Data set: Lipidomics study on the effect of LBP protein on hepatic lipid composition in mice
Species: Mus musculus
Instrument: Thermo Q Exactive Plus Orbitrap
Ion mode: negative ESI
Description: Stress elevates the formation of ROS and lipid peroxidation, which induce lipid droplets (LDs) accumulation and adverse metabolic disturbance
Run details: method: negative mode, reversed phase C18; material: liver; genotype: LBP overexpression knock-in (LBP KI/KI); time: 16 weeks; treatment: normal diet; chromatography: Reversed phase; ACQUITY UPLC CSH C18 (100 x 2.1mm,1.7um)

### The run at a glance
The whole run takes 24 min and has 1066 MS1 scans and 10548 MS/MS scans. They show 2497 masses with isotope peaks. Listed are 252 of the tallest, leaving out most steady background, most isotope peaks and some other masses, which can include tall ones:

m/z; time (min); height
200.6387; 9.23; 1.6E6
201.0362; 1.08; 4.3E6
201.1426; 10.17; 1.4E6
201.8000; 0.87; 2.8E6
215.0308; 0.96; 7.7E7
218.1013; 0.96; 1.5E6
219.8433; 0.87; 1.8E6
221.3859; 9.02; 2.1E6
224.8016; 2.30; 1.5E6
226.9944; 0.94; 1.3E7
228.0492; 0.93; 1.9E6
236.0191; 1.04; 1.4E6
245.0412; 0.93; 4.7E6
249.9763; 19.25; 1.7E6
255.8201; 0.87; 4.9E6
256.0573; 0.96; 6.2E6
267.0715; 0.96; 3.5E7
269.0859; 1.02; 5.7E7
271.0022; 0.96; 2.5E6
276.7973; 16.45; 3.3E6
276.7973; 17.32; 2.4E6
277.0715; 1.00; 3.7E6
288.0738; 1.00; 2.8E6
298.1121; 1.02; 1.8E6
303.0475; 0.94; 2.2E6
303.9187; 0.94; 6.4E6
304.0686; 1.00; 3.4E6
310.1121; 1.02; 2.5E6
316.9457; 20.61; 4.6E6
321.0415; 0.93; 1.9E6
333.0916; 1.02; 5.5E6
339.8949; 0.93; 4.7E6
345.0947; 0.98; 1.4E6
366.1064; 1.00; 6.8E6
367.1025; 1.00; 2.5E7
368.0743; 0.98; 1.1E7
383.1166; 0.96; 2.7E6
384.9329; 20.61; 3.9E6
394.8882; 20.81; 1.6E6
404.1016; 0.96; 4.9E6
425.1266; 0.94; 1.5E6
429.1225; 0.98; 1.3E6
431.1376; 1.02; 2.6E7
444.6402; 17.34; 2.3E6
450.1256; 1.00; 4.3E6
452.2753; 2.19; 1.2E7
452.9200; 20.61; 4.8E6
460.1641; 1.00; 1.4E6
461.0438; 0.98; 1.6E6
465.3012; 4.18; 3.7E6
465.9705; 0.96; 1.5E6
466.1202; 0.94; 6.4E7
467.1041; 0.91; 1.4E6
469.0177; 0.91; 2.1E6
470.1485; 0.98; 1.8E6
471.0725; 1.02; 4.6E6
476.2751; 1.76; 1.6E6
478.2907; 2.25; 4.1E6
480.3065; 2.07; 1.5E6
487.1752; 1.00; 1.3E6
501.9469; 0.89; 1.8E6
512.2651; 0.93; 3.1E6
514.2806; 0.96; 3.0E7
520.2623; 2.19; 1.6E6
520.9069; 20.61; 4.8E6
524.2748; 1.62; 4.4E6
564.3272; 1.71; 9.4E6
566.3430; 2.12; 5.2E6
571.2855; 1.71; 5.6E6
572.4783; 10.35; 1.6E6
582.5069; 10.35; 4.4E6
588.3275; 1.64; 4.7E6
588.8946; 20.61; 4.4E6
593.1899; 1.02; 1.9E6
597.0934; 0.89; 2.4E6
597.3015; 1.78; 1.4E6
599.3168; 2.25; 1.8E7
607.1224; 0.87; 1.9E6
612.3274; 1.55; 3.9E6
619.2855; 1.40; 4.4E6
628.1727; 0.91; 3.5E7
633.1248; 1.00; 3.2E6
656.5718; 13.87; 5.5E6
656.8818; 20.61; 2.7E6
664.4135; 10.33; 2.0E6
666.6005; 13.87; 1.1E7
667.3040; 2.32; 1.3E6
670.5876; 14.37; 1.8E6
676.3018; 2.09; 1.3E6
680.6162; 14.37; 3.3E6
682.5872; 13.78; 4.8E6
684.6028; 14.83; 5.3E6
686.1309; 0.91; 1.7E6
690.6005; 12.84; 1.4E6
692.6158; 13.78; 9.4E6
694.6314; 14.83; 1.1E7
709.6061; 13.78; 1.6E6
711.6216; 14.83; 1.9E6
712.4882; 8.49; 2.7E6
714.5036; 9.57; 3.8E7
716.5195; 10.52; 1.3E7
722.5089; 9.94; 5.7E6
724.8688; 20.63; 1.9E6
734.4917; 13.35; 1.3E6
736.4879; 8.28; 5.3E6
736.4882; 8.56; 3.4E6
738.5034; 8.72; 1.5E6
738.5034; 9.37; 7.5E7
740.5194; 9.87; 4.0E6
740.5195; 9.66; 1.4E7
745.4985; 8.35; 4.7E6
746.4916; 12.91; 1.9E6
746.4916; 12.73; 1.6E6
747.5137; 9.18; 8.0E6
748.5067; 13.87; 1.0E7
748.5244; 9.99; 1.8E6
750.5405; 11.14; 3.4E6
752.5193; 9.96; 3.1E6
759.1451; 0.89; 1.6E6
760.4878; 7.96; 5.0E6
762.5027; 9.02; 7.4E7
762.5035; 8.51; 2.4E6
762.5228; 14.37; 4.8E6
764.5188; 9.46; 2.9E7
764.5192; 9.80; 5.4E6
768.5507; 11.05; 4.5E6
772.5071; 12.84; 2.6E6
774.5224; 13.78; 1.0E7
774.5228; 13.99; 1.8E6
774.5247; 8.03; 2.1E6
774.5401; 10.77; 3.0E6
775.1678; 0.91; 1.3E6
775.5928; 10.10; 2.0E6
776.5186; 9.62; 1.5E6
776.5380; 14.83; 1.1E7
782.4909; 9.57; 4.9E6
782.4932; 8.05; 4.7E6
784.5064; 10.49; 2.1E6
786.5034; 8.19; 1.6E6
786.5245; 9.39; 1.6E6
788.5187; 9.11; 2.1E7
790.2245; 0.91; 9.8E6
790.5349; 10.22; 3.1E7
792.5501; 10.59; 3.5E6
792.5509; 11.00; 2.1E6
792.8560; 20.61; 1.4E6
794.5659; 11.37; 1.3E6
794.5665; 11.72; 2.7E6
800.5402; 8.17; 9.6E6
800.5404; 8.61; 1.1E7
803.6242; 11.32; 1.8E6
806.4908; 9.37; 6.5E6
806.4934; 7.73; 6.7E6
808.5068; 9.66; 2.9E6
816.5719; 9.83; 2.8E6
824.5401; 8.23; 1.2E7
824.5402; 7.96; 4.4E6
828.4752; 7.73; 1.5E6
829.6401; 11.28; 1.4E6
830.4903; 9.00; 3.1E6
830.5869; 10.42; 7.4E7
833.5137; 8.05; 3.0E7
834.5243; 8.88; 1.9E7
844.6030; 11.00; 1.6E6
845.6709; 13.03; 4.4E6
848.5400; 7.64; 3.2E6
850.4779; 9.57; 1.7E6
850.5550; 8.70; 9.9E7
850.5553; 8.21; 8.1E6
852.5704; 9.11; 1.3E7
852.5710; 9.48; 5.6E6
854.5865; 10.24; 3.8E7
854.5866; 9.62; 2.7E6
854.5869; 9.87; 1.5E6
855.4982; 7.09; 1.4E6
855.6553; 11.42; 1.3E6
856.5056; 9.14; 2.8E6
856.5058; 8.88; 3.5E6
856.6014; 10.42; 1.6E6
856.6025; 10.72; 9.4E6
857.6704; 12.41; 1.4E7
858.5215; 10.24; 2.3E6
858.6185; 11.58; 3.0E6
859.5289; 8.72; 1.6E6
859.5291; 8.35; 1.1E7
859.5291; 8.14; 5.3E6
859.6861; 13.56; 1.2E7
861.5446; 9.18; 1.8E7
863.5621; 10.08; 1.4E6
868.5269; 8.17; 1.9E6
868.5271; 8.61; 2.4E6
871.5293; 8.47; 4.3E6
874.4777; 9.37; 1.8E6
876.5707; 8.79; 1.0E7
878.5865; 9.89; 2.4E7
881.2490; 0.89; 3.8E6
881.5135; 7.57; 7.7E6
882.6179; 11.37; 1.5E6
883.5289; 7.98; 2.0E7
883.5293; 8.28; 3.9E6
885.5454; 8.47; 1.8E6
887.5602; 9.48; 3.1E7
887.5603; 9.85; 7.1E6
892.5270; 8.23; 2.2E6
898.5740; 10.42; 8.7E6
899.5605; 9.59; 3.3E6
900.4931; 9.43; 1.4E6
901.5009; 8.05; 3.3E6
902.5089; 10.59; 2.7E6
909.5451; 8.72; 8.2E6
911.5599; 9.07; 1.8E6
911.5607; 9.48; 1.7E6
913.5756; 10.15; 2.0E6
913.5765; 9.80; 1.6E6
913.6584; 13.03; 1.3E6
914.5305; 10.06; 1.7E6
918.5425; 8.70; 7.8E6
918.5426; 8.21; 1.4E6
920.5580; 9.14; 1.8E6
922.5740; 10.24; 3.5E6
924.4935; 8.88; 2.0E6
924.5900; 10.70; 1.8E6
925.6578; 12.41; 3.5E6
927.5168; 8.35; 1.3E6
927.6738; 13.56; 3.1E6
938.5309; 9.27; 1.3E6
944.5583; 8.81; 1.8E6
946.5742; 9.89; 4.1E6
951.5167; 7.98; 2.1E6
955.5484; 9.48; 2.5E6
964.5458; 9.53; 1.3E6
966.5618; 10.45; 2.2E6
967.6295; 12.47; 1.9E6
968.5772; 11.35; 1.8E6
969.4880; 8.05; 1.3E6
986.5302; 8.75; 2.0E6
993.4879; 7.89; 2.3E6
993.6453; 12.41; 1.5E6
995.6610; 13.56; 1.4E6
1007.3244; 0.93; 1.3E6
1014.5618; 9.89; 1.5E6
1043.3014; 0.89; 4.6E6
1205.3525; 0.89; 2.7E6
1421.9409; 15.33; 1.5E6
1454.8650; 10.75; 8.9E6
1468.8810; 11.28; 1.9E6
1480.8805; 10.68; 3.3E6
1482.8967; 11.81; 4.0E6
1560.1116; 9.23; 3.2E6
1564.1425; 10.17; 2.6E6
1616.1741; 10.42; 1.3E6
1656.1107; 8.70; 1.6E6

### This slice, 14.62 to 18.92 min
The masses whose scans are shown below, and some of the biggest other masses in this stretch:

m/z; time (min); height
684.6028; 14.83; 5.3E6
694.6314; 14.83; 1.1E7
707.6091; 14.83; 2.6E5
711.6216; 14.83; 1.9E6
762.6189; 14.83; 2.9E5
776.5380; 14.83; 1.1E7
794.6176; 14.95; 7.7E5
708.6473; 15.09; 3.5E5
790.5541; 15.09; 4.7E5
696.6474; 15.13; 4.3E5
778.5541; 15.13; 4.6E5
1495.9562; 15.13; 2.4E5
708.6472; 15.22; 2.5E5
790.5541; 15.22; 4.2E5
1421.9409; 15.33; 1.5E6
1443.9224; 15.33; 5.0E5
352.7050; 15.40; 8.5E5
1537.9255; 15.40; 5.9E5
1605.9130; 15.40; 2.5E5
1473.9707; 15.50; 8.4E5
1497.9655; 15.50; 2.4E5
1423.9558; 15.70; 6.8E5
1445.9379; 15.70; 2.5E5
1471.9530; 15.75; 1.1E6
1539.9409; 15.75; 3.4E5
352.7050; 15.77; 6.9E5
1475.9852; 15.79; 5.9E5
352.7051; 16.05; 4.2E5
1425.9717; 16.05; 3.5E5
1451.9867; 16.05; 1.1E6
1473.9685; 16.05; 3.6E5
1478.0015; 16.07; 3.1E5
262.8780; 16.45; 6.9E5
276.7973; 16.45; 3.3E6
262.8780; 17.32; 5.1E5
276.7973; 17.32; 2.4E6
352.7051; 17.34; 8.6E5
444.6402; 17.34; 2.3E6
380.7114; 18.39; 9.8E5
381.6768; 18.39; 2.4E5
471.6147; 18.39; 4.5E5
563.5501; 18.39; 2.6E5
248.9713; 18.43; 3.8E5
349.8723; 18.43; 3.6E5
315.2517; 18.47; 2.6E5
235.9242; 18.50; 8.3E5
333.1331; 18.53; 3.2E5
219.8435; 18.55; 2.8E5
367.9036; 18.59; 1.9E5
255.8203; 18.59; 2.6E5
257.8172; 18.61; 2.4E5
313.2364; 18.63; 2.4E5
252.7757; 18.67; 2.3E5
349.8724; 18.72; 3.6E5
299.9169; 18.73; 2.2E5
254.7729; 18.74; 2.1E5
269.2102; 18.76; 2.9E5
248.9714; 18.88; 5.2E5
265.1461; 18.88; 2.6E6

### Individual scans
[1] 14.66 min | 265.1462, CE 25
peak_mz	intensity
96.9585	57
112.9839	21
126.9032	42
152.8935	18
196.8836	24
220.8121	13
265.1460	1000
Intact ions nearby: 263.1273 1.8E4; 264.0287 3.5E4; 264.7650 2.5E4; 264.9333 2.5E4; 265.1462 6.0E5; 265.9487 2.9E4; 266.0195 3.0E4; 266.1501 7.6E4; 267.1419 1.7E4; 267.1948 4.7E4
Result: Likely inorganic or metal-containing ion.

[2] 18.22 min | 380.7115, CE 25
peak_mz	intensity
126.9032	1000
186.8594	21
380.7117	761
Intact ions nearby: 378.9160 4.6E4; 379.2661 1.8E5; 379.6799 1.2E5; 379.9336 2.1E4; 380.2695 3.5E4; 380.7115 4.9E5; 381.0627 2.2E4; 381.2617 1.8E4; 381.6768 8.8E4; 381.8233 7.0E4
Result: Likely inorganic or metal-containing ion.

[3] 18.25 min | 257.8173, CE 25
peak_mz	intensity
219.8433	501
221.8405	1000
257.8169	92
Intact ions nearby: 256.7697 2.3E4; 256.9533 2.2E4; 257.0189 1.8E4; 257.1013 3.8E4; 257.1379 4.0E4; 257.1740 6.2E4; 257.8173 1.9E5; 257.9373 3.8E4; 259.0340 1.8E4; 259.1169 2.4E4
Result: Likely inorganic or metal-containing ion.

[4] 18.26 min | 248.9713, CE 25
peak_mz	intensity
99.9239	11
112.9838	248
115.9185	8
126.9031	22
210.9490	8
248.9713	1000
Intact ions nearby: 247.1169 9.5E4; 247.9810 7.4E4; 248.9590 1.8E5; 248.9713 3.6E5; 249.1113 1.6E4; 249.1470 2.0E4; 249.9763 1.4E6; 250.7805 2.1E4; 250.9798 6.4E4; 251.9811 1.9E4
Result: Likely inorganic or metal-containing ion.

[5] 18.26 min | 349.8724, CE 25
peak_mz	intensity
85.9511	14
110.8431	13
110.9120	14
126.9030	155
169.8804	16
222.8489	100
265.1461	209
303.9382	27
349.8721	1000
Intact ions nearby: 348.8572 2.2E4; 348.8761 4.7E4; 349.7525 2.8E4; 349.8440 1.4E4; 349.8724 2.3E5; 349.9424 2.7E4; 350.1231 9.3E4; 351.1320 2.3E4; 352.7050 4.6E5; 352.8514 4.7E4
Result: Likely inorganic or metal-containing ion.

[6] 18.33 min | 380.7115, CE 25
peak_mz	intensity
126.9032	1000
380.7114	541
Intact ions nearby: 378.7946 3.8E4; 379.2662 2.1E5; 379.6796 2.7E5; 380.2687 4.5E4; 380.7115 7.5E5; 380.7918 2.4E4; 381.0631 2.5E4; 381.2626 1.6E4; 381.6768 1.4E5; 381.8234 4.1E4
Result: Likely inorganic or metal-containing ion.

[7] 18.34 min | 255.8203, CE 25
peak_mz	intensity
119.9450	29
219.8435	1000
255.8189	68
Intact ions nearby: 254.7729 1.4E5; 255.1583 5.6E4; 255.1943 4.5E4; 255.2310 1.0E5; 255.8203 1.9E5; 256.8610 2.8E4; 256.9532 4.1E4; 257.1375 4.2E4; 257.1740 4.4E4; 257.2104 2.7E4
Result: Likely inorganic or metal-containing ion. This scan alone may not settle the call.

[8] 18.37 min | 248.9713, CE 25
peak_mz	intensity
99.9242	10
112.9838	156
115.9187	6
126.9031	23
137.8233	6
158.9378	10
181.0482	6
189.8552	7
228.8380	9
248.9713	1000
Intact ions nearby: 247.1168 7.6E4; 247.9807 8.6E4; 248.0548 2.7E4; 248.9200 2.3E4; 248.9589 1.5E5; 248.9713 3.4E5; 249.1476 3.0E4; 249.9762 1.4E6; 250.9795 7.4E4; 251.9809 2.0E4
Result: Likely inorganic or metal-containing ion.

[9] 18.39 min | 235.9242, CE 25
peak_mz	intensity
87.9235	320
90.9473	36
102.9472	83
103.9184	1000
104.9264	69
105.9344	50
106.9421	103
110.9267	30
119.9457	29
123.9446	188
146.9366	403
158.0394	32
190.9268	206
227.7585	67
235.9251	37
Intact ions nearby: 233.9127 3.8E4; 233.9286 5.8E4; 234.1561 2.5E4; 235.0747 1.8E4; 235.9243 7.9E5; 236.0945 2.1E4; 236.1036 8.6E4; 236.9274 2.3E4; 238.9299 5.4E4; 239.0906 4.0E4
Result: Likely inorganic or metal-containing ion.

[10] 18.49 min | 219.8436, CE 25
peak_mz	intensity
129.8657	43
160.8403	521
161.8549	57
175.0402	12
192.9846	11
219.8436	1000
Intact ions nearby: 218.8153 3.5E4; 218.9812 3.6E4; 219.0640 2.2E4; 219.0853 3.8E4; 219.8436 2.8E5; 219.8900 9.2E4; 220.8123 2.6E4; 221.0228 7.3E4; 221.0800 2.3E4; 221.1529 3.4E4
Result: Likely inorganic or metal-containing ion. This scan alone may not settle the call.

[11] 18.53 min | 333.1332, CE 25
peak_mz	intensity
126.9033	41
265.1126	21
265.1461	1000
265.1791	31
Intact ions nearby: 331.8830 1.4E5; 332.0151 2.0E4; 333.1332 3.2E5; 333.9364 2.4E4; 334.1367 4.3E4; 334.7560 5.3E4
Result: [M-H+HCOONa]- of C12H26O4S; a weak lead is Dodecyl sulfate, CCCCCCCCCCCCOS(=O)(=O)O or something close to it. This ion alone may not settle the call.
Peaks:
  265.1461 = C12H25O4S- loss of CHNaO2

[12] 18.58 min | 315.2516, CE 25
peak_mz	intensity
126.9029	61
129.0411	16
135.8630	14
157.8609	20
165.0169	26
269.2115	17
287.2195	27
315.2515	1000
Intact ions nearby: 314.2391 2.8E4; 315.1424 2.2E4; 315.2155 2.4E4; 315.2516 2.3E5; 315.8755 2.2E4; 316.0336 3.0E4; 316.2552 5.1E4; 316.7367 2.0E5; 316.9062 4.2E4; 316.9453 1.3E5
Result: Ion formula probably C18H35O4-. This scan alone may not settle the call.

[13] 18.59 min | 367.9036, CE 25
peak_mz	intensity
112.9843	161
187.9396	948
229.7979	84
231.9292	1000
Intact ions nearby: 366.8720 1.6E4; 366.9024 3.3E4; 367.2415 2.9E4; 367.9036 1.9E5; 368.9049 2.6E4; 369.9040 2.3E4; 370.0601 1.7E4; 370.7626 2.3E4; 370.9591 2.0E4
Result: Likely inorganic or metal-containing ion.

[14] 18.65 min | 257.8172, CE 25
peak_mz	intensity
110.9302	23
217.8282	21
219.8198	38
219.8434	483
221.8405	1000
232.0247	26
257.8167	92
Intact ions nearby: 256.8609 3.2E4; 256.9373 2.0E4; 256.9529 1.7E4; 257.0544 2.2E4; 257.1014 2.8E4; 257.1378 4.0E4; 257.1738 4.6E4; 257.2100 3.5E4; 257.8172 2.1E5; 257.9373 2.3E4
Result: Likely inorganic or metal-containing ion. This scan alone may not settle the call.

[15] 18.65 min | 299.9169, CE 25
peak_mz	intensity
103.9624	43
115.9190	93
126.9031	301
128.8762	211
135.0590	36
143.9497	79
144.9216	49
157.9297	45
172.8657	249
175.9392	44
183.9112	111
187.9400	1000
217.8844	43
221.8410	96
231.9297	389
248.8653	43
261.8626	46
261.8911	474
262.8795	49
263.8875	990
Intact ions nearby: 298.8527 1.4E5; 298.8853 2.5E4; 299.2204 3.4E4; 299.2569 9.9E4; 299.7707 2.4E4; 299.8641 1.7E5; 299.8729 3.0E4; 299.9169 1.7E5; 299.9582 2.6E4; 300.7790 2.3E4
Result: Likely inorganic or metal-containing ion. The spectrum may be mixed.

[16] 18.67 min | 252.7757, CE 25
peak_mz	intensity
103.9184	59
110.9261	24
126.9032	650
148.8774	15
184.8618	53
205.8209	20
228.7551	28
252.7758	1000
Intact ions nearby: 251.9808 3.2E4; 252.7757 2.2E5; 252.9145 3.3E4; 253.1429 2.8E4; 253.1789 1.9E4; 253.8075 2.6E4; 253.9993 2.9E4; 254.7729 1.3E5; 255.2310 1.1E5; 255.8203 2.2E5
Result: Likely inorganic or metal-containing ion.

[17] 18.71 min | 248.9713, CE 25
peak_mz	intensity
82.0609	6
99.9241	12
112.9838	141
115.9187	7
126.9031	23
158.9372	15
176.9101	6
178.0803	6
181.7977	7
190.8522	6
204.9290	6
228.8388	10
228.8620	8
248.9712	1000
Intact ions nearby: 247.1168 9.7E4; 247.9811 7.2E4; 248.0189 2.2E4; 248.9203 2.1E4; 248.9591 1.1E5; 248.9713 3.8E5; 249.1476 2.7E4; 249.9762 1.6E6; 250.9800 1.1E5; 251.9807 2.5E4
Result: Likely inorganic or metal-containing ion.

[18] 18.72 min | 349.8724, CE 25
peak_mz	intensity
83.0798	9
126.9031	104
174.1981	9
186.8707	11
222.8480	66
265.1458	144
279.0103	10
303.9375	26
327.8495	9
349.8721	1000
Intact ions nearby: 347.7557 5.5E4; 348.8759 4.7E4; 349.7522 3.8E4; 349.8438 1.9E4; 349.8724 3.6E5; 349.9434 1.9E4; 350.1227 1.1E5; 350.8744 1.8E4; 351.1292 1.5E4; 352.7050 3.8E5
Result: Likely inorganic or metal-containing ion.

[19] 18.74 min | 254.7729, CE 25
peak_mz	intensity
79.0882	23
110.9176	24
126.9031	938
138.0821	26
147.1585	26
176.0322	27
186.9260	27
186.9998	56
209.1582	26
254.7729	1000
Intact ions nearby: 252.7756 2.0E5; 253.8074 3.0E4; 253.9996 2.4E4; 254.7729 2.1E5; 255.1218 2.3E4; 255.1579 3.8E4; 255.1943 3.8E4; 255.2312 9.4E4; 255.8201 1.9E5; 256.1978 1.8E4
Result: Likely inorganic or metal-containing ion.

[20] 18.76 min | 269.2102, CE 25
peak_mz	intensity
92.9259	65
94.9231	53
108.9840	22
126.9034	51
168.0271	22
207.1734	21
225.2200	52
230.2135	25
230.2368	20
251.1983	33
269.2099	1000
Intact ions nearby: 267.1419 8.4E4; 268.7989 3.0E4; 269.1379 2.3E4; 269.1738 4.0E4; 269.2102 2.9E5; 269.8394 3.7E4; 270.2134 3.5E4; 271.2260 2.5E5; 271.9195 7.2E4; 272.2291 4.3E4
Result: Ion formula probably C16H29O3-.

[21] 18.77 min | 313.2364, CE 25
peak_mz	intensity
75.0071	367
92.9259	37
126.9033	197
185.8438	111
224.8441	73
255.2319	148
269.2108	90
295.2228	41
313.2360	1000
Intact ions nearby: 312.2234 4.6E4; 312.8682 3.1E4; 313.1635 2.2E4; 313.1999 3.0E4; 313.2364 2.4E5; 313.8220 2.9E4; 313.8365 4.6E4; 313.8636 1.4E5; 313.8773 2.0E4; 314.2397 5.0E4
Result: Ion formula probably C18H33O4-. This scan alone may not settle the call.

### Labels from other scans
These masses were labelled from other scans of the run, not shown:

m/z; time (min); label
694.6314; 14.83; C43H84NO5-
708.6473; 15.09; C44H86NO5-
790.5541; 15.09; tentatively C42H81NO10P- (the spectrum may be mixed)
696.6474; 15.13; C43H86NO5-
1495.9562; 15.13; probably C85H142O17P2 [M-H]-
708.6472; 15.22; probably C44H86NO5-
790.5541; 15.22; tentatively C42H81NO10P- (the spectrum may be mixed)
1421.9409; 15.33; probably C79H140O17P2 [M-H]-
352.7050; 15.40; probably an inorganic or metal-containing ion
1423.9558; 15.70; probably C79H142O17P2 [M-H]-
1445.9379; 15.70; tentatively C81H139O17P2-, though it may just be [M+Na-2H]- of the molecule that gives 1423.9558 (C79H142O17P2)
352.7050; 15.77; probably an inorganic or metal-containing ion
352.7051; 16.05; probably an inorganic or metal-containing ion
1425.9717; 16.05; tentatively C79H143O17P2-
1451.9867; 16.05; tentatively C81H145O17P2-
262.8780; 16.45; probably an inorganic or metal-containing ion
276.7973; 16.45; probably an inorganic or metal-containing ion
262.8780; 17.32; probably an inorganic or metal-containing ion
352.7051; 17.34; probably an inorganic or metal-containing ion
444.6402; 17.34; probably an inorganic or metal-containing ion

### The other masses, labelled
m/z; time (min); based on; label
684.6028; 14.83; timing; probably [M+Cl]- of the molecule that gives 694.6314 (C42H83NO3)
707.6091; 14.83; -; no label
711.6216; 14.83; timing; probably [M+NO3]- of the molecule that gives 694.6314 (C42H83NO3)
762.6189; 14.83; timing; probably [M+HCOO+HCOONa]- of the molecule that gives 694.6314 (C42H83NO3)
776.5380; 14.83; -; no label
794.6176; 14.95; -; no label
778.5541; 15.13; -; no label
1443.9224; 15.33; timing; probably [M+Na-2H]- of the molecule that gives 1421.9409 (C79H140O17P2)
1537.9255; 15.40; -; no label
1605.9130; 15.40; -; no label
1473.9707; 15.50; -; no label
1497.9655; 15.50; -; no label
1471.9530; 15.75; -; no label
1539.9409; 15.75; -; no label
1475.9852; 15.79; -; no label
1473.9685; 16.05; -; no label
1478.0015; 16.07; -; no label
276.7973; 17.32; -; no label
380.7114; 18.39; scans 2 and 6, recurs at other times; probably an inorganic or metal-containing ion (perhaps background, or a peak's tail)
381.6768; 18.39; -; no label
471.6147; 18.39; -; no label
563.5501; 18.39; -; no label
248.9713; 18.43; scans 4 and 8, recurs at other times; probably an inorganic or metal-containing ion (perhaps background, or a peak's tail)
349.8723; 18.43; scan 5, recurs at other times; probably an inorganic or metal-containing ion (perhaps background, or a peak's tail)
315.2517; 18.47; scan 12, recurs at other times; tentatively C18H35O4- (perhaps background, or a peak's tail)
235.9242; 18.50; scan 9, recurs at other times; probably an inorganic or metal-containing ion (perhaps background, or a peak's tail)
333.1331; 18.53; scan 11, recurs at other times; tentatively Dodecyl sulfate or an isomer, C12H26O4S [M-H+HCOONa]-, usually a lab contaminant (perhaps background, or a peak's tail)
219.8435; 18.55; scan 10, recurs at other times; probably an inorganic or metal-containing ion (perhaps background, or a peak's tail)
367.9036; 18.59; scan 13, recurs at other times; probably an inorganic or metal-containing ion (perhaps background, or a peak's tail)
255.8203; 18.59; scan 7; probably an inorganic or metal-containing ion
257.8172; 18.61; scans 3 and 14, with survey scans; probably an isotope peak of 255.8203
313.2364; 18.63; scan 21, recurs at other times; tentatively C18H33O4- (perhaps background, or a peak's tail)
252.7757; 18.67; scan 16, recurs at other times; probably an inorganic or metal-containing ion (perhaps background, or a peak's tail)
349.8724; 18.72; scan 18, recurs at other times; probably an inorganic or metal-containing ion (perhaps background, or a peak's tail)
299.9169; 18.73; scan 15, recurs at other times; probably an inorganic or metal-containing ion (perhaps background, or a peak's tail)
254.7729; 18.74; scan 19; probably an inorganic or metal-containing ion
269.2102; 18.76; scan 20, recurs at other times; tentatively C16H29O3- (perhaps background, or a peak's tail)
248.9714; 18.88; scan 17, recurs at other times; probably an inorganic or metal-containing ion (perhaps background, or a peak's tail)
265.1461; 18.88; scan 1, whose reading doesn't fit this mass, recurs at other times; no label (perhaps background, or a peak's tail)

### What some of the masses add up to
- At 14.83 min, 4 masses probably come from one molecule, C42H83NO3: 694.6314 [M+HCOO]-, 684.6028 [M+Cl]-, 711.6216 [M+NO3]- and 762.6189 [M+HCOO+HCOONa]-.
- At 15.33 min, 2 masses probably come from one molecule, C79H140O17P2: 1421.9409 [M-H]- and 1443.9224 [M+Na-2H]-.